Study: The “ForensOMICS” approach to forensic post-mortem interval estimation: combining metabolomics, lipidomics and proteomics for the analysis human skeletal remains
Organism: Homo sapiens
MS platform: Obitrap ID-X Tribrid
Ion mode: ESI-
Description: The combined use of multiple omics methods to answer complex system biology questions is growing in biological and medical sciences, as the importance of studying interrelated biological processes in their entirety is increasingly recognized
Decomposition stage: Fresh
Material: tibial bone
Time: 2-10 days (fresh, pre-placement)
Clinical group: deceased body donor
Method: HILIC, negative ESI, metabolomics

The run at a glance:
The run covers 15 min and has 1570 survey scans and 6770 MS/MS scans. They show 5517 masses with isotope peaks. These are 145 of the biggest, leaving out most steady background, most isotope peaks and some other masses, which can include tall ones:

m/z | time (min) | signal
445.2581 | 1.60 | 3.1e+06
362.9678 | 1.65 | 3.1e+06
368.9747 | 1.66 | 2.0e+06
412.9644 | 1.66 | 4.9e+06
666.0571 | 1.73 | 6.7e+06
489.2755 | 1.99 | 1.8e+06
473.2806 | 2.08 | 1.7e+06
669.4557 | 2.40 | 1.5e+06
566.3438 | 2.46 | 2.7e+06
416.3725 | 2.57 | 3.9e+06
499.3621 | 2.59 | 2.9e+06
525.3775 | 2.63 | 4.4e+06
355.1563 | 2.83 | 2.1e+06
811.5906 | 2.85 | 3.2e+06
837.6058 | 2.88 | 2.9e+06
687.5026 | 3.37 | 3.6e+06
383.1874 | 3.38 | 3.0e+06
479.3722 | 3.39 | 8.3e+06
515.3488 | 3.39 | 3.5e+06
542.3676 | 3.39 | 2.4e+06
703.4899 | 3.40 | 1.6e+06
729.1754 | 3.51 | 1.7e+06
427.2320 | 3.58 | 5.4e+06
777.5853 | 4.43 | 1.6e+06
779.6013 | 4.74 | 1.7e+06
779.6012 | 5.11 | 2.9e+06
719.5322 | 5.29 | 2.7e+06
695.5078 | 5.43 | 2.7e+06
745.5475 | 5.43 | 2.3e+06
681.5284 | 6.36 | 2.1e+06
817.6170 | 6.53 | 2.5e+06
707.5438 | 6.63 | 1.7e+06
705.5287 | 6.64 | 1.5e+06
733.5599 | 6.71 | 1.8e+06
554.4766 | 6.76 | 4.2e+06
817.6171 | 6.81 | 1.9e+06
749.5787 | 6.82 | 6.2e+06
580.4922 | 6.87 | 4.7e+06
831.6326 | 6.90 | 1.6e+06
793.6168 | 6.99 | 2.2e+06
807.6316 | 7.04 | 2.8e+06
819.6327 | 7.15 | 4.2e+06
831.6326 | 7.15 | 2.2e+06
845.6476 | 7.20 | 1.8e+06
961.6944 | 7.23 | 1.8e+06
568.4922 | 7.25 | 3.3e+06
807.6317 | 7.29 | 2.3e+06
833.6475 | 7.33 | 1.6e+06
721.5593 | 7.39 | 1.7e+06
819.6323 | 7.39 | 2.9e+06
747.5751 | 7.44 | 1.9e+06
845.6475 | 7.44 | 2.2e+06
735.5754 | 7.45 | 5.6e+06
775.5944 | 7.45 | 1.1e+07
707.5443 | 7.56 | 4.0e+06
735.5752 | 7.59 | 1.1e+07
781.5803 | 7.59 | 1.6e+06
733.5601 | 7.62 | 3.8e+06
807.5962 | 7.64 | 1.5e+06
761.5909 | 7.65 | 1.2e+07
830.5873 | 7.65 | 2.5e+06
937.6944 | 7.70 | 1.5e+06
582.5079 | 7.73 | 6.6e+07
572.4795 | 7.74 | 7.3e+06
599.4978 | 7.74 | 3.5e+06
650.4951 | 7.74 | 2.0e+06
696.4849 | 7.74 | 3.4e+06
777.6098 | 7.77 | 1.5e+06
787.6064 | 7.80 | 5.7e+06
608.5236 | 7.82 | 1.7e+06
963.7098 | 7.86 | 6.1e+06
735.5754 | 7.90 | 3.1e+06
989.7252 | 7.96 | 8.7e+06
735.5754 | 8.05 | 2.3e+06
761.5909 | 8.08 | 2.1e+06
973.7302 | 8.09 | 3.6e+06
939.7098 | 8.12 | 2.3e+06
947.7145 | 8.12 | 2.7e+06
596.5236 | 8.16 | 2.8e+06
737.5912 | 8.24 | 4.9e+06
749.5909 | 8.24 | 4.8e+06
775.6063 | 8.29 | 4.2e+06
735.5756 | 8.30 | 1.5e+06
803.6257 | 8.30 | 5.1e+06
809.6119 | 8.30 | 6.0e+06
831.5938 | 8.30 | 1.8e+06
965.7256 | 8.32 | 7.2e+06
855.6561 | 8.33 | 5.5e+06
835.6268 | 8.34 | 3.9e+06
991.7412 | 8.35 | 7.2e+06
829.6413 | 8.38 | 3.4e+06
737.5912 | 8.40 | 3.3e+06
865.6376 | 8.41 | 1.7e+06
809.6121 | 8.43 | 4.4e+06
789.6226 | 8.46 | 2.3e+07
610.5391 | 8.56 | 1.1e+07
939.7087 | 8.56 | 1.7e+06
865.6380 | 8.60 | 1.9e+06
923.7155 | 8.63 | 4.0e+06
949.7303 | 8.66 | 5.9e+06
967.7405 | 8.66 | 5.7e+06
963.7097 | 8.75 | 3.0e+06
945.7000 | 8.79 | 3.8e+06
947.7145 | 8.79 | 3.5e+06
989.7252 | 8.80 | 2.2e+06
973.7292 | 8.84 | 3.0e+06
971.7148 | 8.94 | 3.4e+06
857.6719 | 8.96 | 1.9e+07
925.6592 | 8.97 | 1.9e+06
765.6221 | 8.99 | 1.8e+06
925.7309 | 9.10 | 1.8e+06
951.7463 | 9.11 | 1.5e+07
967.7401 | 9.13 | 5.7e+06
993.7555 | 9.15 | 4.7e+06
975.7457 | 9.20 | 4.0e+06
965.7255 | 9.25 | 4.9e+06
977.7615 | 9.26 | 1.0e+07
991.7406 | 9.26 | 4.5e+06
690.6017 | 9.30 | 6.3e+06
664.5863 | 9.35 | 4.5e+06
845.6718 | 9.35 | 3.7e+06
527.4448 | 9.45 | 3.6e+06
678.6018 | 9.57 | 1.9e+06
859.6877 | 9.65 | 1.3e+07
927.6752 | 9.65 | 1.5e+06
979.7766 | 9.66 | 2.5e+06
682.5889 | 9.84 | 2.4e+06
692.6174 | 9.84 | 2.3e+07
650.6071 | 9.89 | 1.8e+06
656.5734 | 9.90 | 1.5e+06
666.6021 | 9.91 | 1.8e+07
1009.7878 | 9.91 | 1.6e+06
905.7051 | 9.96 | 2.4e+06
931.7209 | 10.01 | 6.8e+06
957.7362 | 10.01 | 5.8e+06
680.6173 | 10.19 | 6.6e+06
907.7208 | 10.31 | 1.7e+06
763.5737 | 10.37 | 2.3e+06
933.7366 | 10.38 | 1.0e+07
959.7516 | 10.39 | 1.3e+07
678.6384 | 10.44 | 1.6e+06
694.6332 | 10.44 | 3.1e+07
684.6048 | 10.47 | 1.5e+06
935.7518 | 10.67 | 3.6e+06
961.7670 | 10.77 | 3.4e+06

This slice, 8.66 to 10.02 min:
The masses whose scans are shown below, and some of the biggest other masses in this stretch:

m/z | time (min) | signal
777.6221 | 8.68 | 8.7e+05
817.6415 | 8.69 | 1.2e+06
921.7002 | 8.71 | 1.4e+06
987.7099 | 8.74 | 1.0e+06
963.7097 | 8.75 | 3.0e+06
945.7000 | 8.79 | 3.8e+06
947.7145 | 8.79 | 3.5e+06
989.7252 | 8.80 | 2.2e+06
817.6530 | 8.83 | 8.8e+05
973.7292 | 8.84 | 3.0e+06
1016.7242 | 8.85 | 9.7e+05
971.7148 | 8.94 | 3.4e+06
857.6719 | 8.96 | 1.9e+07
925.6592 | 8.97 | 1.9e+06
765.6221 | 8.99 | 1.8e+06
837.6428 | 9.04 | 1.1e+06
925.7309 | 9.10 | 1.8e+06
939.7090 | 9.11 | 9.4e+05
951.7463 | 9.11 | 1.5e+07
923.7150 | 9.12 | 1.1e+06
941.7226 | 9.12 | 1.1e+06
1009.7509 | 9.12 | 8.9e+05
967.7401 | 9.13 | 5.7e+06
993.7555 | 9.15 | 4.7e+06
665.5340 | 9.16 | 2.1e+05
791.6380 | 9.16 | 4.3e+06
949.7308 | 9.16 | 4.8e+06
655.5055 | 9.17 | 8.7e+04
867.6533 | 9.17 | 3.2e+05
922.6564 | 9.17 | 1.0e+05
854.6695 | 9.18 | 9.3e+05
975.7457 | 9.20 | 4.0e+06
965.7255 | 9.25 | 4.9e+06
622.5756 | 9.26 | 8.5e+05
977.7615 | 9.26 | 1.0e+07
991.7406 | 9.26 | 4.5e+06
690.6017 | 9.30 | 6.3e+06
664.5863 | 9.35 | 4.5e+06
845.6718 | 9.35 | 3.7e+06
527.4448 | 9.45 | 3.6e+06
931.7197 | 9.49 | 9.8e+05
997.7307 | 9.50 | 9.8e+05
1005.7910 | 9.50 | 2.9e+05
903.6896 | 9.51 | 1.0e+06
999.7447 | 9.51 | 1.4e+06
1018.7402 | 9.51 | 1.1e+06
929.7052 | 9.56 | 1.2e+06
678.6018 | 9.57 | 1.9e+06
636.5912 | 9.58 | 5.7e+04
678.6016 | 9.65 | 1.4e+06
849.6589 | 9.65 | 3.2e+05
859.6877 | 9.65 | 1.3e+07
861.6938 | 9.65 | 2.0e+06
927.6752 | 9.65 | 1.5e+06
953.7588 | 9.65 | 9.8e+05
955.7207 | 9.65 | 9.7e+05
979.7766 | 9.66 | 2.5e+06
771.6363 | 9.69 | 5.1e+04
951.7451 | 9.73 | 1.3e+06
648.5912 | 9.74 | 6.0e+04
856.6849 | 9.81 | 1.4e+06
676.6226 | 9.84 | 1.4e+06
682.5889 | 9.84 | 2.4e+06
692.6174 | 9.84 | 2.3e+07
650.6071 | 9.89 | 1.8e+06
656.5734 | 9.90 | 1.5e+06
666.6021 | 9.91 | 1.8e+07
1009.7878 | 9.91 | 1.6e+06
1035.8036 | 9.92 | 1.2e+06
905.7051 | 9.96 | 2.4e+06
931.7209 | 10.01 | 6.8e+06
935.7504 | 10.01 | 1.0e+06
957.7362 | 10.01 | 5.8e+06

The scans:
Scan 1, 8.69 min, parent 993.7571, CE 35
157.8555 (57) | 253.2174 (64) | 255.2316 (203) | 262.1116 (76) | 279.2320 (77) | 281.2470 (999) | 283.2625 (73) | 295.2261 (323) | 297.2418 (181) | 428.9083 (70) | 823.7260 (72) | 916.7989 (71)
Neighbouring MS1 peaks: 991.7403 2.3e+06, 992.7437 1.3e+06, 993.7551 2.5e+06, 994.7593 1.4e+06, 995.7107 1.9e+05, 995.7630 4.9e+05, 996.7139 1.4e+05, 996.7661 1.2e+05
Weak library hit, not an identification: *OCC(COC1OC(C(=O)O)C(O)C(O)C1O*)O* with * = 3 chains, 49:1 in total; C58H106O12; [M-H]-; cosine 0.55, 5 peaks.

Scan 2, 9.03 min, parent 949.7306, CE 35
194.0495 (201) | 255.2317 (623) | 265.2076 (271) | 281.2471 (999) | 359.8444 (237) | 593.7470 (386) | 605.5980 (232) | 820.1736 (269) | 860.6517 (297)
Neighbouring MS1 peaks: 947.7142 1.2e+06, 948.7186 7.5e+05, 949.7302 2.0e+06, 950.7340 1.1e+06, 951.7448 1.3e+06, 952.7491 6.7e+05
Best ion formula, uncertain: C63H97O6-.
Fragment ions: m/z 255.2317 C16H31O2- | m/z 281.2471 C18H33O2- | m/z 605.5980 C44H77-

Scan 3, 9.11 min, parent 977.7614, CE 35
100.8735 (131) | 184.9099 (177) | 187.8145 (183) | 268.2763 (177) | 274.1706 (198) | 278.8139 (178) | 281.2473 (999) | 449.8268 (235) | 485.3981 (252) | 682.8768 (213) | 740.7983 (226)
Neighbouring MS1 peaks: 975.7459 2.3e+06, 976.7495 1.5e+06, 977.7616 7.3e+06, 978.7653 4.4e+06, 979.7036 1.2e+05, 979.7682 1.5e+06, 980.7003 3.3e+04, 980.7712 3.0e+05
Best ion formula, uncertain: C65H101O6-.
Fragment ions: m/z 281.2473 C18H33O2- | m/z 485.3981 C32H53O3-

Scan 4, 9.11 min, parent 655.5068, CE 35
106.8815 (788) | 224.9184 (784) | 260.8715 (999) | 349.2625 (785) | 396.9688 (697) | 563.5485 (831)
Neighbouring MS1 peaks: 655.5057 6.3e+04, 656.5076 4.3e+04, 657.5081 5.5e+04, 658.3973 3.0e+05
Reads as inorganic or metal-containing ion. (p = 0.65)

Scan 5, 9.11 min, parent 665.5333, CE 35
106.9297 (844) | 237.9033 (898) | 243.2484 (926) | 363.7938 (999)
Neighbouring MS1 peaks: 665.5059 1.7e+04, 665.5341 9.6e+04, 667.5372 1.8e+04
Reads as inorganic or metal-containing ion. (p = 0.65)

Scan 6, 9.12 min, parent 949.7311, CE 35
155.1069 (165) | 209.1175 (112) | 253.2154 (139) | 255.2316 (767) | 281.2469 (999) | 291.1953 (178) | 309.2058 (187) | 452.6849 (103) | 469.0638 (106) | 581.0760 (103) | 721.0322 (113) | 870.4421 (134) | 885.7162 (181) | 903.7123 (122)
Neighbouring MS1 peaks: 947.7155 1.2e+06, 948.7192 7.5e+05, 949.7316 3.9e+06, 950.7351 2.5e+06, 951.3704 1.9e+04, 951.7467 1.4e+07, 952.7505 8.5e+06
Best ion formula, uncertain: C56H101O11-.
Fragment ions: m/z 155.1069 C9H15O2- | m/z 209.1175 C12H17O3- | m/z 253.2154 C16H29O2- | m/z 255.2316 C16H31O2- | m/z 281.2469 C18H33O2- | m/z 291.1953 C18H27O3- | m/z 309.2058 C18H29O4- | m/z 885.7162 C55H97O8- loss of CH2O2 + H2O

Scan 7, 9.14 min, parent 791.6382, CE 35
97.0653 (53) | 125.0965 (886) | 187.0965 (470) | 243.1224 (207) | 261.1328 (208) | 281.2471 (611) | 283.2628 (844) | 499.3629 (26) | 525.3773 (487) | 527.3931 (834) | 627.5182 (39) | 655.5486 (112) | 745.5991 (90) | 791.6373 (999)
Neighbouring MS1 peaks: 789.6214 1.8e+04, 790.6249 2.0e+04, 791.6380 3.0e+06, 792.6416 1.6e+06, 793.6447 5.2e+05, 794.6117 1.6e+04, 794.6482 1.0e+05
C48H87O8-; most likely C48H88O8 as [M-H]-. No structure assigned. (p = 0.98). Likely class: Glycerolipids.
Fragment ions: m/z 97.0653 C6H9O- | m/z 125.0965 C8H13O- | m/z 187.0965 C9H15O4- | m/z 243.1224 C12H19O5- | m/z 261.1328 C12H21O6- | m/z 281.2471 C18H33O2- | m/z 283.2628 C18H35O2- | m/z 525.3773 C30H53O7- | m/z 527.3931 C30H55O7- | m/z 627.5182 C37H71O7- loss of C11H16O | m/z 655.5486 C39H75O7- loss of C9H12O | m/z 745.5991 C46H81O7- loss of C2H6O | m/z 791.6373 C48H87O8- (precursor)

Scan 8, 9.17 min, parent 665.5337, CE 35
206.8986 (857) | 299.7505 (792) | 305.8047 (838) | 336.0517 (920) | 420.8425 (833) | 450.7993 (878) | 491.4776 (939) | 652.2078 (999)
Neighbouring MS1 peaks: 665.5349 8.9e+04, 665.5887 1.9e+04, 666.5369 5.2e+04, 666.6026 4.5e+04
Ion formula C38H72F3O5-; adduct and structure open. Another ion of the same compound would help confirm this. Some main peaks are unassigned, so the spectrum may be mixed.

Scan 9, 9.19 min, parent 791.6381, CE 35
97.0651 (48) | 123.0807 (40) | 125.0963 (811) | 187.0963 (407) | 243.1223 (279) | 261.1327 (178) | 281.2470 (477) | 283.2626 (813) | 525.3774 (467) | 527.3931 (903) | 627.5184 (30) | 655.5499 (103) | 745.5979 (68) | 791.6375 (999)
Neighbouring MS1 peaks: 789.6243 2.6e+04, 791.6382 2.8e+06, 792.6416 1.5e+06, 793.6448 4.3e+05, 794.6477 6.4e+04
C48H87O8-; most likely C48H88O8 as [M-H]-. No structure assigned. (p = 0.98). Likely class: Glycerolipids.
Fragment ions: m/z 97.0651 C6H9O- | m/z 123.0807 C8H11O- | m/z 125.0963 C8H13O- | m/z 187.0963 C9H15O4- | m/z 243.1223 C12H19O5- | m/z 261.1327 C12H21O6- | m/z 281.2470 C18H33O2- | m/z 283.2626 C18H35O2- | m/z 525.3774 C30H53O7- | m/z 527.3931 C30H55O7- | m/z 655.5499 C39H75O7- loss of C9H12O | m/z 745.5979 C46H81O7- loss of C2H6O | m/z 791.6375 C48H87O8- (precursor)

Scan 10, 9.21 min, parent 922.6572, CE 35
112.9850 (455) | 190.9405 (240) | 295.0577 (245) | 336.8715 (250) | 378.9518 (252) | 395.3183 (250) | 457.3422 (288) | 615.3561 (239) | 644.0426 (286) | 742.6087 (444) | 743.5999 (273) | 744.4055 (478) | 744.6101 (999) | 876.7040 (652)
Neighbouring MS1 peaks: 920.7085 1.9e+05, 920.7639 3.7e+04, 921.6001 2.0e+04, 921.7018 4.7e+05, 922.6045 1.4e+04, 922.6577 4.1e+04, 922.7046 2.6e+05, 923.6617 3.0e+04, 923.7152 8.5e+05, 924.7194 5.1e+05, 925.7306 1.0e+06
Best ion formula, uncertain: C52H93NO10P-. A better scan would help confirm this. Some main peaks are unassigned, so the spectrum may be mixed. The spectrum may be mixed.

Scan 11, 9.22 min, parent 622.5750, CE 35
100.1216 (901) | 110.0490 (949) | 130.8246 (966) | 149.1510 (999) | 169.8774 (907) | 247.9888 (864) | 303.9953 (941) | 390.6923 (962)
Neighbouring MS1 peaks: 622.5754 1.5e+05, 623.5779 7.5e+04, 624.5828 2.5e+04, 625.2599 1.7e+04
Best ion formula, uncertain: C39H76NO4-. A better scan would help confirm this. Some main peaks are unassigned, so the spectrum may be mixed.

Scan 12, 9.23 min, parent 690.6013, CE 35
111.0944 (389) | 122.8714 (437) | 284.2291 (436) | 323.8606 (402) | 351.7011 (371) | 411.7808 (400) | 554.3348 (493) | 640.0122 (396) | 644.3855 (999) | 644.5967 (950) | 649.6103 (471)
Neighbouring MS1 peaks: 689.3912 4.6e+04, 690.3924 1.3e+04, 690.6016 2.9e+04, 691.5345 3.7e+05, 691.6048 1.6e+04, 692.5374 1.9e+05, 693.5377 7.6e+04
Ion formula C43H80NO5-; adduct and structure open. A better scan would help confirm this. Some main peaks are unassigned, so the spectrum may be mixed.

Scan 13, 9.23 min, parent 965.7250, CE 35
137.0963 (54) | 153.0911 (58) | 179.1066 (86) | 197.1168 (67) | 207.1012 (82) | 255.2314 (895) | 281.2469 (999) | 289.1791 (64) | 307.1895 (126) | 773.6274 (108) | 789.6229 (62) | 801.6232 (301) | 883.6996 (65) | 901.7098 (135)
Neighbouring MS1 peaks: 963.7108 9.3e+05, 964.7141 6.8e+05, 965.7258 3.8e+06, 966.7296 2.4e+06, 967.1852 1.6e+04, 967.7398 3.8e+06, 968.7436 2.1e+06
Best ion formula, uncertain: C56H101O12-.
Fragment ions: m/z 137.0963 C9H13O- | m/z 153.0911 C9H13O2- | m/z 179.1066 C11H15O2- | m/z 197.1168 C11H17O3- | m/z 207.1012 C12H15O3- | m/z 255.2314 C16H31O2- | m/z 281.2469 C18H33O2- | m/z 289.1791 C18H25O3- | m/z 307.1895 C18H27O4- | m/z 773.6274 C48H85O7- loss of C8H16O5 | m/z 789.6229 C48H85O8- loss of C8H16O4 | m/z 801.6232 C49H85O8- loss of C7H16O4 | m/z 883.6996 C55H95O8- | m/z 901.7098 C55H97O9- loss of CH2O2 + H2O

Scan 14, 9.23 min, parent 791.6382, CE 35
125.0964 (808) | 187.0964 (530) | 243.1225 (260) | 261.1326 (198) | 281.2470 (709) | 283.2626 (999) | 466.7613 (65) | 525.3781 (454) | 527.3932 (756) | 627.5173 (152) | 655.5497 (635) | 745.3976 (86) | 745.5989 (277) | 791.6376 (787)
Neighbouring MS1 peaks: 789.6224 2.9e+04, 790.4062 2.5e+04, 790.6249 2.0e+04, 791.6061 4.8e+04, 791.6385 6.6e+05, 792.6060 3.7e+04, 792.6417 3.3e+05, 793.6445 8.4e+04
C48H87O8-; most likely C48H88O8 as [M-H]-. No structure assigned. (p = 0.98). Likely class: Glycerolipids.
Fragment ions: m/z 125.0964 C8H13O- | m/z 187.0964 C9H15O4- | m/z 243.1225 C12H19O5- | m/z 261.1326 C12H21O6- | m/z 281.2470 C18H33O2- | m/z 283.2626 C18H35O2- | m/z 525.3781 C30H53O7- | m/z 527.3932 C30H55O7- | m/z 627.5173 C37H71O7- loss of C11H16O | m/z 655.5497 C39H75O7- loss of C9H12O | m/z 745.5989 C46H81O7- loss of C2H6O | m/z 791.6376 C48H87O8- (precursor)

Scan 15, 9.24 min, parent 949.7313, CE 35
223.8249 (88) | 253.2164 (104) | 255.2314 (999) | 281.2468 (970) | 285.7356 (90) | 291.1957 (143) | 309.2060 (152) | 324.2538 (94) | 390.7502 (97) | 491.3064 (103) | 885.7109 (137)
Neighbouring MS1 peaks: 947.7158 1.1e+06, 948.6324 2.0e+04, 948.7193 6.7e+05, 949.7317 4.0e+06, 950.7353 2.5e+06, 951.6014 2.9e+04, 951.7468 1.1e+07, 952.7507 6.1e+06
Best ion formula, uncertain: C56H101O11-.
Fragment ions: m/z 253.2164 C16H29O2- | m/z 255.2314 C16H31O2- | m/z 281.2468 C18H33O2- | m/z 291.1957 C18H27O3- | m/z 309.2060 C18H29O4- | m/z 885.7109 C55H97O8- loss of CH2O2 + H2O

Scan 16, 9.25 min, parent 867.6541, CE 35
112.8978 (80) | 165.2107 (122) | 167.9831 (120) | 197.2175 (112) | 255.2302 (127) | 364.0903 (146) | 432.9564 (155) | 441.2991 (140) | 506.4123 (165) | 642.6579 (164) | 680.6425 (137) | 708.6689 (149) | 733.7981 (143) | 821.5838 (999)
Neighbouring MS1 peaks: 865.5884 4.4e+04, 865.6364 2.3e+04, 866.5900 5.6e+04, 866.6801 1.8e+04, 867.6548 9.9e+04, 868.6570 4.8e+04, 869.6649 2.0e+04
Best ion formula, uncertain: C47H93N2NaO8P-. Another ion of the same compound would help confirm this. (p = 0.87).
Fragment ions: m/z 167.9831 C4H4NNaO3P- | m/z 255.2302 C16H31O2- | m/z 642.6579 C44H84NO-

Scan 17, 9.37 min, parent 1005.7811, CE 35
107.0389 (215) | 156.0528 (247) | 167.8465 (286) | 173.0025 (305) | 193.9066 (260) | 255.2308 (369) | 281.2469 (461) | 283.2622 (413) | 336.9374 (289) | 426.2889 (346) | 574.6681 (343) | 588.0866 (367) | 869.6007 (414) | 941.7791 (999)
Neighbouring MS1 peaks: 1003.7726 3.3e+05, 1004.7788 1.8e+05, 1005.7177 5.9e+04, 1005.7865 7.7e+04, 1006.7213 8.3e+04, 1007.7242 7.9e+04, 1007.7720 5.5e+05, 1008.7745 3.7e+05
Best ion formula, uncertain: C67H105O6-. A better scan would help confirm this.

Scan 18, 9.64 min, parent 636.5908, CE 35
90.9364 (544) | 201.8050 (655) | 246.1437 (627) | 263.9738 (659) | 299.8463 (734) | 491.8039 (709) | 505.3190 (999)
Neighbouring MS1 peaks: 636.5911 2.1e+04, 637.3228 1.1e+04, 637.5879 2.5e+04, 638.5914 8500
Reads as inorganic or metal-containing ion. (p = 0.65)

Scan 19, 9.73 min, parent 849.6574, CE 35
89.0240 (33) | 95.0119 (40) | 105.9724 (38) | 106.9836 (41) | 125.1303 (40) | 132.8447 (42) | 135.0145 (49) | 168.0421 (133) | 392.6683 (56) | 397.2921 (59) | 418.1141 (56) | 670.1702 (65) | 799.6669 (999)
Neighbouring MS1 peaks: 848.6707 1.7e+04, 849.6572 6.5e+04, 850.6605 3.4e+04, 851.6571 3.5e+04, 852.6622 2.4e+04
Best ion formula, uncertain: C47H95ClN2O6P-. A better scan would help confirm this.

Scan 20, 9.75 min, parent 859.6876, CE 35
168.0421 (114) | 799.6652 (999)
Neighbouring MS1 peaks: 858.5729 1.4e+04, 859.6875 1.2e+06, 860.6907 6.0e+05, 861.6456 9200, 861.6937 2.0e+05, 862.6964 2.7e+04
Elutes with scan 19, and together they fit one molecule, C47H95N2O6P, as [M+Cl]- there and [M+HCOO]- here. Likely the lipid SM 42:1;O2 (C47H95N2O6P, [M+HCOO]-). (p = 0.74).
Fragment ions: m/z 168.0421 C4H11NO4P- | m/z 799.6652 C46H92N2O6P- loss of C2H4O2

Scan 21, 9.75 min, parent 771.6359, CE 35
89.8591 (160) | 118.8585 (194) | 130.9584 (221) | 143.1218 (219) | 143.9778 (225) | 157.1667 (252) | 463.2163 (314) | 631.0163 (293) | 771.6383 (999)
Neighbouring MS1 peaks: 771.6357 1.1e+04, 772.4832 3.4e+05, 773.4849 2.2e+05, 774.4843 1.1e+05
Best ion formula, uncertain: C44H88N2O6P-. A better scan would help confirm this. Some main peaks are unassigned, so the spectrum may be mixed.

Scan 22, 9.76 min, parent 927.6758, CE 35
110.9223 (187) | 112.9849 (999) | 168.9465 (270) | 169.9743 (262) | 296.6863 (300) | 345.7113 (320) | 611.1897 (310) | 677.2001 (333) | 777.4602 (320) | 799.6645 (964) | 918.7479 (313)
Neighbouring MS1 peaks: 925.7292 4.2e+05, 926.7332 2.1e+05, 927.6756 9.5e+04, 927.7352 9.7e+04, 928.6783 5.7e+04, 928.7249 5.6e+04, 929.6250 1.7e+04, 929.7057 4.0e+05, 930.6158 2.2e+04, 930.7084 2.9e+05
Appears at about the same time as scan 20, and together they fit one molecule, C47H95N2O6P, as [M+HCOO]- there and [M+HCOO+HCOONa]- here. That would make the ion C49H97N2NaO10P-.

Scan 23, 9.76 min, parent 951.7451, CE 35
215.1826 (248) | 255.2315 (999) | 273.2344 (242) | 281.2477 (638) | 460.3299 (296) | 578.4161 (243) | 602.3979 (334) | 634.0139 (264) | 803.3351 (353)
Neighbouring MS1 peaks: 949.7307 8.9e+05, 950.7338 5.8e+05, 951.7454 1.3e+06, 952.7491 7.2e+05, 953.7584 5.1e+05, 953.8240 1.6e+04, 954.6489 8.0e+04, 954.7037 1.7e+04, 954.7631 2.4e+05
Best ion formula, uncertain: C56H101O11-.

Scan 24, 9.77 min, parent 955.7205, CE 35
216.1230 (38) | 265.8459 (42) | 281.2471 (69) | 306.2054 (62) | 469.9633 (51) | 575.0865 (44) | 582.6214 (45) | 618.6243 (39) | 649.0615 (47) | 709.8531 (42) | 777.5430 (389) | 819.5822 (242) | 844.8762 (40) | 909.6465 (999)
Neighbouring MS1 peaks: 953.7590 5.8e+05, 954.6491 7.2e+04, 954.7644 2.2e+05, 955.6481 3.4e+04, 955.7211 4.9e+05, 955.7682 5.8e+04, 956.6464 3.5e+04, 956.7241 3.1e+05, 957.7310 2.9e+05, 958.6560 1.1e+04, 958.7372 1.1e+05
Best ion formula, uncertain: C56H100NaO10-. Another ion of the same compound would help confirm this. Some main peaks are unassigned, so the spectrum may be mixed.

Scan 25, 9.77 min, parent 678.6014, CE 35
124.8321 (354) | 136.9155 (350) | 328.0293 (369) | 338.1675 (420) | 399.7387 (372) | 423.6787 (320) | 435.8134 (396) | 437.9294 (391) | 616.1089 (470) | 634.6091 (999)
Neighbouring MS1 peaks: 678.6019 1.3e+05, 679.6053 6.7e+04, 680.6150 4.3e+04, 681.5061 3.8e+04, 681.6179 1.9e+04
Reads as inorganic or metal-containing ion. (p = 0.65)

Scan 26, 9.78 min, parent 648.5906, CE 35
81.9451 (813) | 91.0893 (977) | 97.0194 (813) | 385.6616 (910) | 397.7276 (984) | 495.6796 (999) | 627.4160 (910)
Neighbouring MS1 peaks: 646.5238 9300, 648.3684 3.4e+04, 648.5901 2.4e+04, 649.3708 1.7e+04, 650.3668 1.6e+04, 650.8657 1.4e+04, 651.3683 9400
Best ion formula, uncertain: C41H78NO4-. Another ion of the same compound would help confirm this. Some main peaks are unassigned, so the spectrum may be mixed. The spectrum may be mixed.

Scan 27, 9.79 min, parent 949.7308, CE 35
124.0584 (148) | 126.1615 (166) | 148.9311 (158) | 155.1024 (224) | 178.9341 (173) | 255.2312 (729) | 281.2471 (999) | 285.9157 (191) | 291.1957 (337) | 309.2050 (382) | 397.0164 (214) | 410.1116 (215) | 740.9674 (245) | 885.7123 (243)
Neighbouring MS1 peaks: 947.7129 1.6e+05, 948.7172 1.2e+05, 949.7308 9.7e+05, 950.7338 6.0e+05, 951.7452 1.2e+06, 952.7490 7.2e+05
Best ion formula, uncertain: C56H101O11-.
Fragment ions: m/z 255.2312 C16H31O2- | m/z 281.2471 C18H33O2- | m/z 291.1957 C18H27O3- | m/z 309.2050 C18H29O4- | m/z 885.7123 C55H97O8- loss of CH2O2 + H2O

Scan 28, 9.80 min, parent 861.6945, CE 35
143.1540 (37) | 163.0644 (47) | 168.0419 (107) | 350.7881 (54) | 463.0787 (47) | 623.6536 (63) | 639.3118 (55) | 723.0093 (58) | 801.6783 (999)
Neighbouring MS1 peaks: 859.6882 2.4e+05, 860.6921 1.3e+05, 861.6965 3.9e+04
A weak lead: SM 42:1;O2, C47H95N2O6P, [M+HCOO]-. What was isolated is the M+2 isotope of that ion. (p = 0.55)

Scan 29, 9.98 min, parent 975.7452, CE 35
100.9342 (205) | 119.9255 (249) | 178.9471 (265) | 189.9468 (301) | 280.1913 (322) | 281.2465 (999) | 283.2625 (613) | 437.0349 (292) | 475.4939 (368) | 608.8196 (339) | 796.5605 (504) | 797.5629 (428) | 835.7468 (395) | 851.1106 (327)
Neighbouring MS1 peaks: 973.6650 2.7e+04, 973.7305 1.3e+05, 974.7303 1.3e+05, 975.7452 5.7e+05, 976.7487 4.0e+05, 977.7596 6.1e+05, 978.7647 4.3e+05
Best ion formula, uncertain: C65H99O6-. A better scan would help confirm this. Some main peaks are unassigned, so the spectrum may be mixed.

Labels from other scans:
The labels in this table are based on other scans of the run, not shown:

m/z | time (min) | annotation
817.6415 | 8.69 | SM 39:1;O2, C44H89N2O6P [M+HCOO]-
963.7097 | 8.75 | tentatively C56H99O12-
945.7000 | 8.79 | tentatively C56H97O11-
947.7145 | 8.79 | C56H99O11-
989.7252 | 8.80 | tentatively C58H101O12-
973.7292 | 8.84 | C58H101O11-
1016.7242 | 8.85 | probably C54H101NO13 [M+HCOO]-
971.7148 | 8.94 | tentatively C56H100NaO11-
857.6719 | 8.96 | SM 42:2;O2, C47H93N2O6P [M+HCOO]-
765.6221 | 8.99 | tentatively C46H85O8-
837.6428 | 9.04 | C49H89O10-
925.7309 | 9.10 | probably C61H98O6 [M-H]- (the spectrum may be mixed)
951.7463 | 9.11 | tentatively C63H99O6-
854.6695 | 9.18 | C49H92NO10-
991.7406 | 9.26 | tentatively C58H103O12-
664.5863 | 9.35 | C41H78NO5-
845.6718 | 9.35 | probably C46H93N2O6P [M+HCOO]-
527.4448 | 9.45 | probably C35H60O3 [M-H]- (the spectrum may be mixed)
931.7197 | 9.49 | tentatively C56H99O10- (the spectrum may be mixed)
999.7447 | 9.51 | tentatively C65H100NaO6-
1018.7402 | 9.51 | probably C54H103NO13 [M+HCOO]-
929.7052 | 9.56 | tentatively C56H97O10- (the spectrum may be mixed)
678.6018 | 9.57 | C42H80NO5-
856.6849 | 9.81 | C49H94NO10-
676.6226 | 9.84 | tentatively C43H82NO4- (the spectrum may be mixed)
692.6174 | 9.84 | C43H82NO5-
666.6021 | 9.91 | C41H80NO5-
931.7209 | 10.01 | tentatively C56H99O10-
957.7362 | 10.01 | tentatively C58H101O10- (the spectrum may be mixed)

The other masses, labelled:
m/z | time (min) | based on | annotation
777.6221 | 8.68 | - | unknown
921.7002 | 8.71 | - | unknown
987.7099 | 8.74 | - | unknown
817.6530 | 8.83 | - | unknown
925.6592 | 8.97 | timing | probably [M+HCOO+HCOONa]- of the molecule that gives 857.6719 (SM 42:2;O2)
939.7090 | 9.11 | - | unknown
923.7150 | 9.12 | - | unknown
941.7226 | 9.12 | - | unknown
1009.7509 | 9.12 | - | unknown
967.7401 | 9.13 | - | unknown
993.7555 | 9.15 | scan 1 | unknown
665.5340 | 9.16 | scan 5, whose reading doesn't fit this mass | unknown
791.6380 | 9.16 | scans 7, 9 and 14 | probably C48H88O8 [M-H]-
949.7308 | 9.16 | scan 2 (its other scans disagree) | tentatively C63H97O6-
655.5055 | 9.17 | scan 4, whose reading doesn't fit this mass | unknown
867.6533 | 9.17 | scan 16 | tentatively C47H93N2NaO8P-
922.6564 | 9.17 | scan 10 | tentatively C52H93NO10P- (the spectrum may be mixed)
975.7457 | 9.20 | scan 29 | tentatively C65H99O6- (the spectrum may be mixed)
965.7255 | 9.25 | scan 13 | tentatively C56H101O12-
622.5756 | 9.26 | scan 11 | tentatively C39H76NO4- (the spectrum may be mixed)
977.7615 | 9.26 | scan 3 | tentatively C65H101O6-
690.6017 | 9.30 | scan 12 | probably C43H80NO5- (the spectrum may be mixed)
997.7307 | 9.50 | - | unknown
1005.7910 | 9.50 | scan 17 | tentatively C67H105O6-
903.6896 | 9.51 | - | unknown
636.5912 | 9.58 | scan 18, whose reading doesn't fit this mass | unknown
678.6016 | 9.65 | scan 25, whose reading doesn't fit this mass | unknown
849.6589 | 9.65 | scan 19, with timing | probably [M+Cl]- of the molecule that gives 859.6877 (likely SM 42:1;O2)
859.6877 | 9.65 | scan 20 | likely SM 42:1;O2, C47H95N2O6P [M+HCOO]-
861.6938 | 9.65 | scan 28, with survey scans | probably an isotope peak of 859.6877
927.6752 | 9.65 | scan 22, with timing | probably [M+HCOO+HCOONa]- of the molecule that gives 859.6877 (likely SM 42:1;O2)
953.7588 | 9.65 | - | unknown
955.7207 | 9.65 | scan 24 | tentatively C56H100NaO10- (the spectrum may be mixed)
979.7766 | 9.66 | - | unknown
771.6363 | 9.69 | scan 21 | tentatively C44H88N2O6P- (the spectrum may be mixed)
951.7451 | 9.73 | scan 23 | perhaps an isotope peak of C56H101O11-
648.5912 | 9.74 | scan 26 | tentatively C41H78NO4- (the spectrum may be mixed)
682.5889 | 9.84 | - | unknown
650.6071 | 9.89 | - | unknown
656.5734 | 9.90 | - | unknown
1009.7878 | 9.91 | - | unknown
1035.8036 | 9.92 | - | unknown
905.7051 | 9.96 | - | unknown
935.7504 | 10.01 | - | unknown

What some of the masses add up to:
- At 8.96 min, 2 masses probably come from one molecule, SM 42:2;O2 (C47H93N2O6P): 857.6719 [M+HCOO]- and 925.6592 [M+HCOO+HCOONa]-.
- At 9.65 min, 3 masses probably come from one molecule, likely SM 42:1;O2 (C47H95N2O6P): 859.6877 [M+HCOO]-, 849.6589 [M+Cl]- and 927.6752 [M+HCOO+HCOONa]-.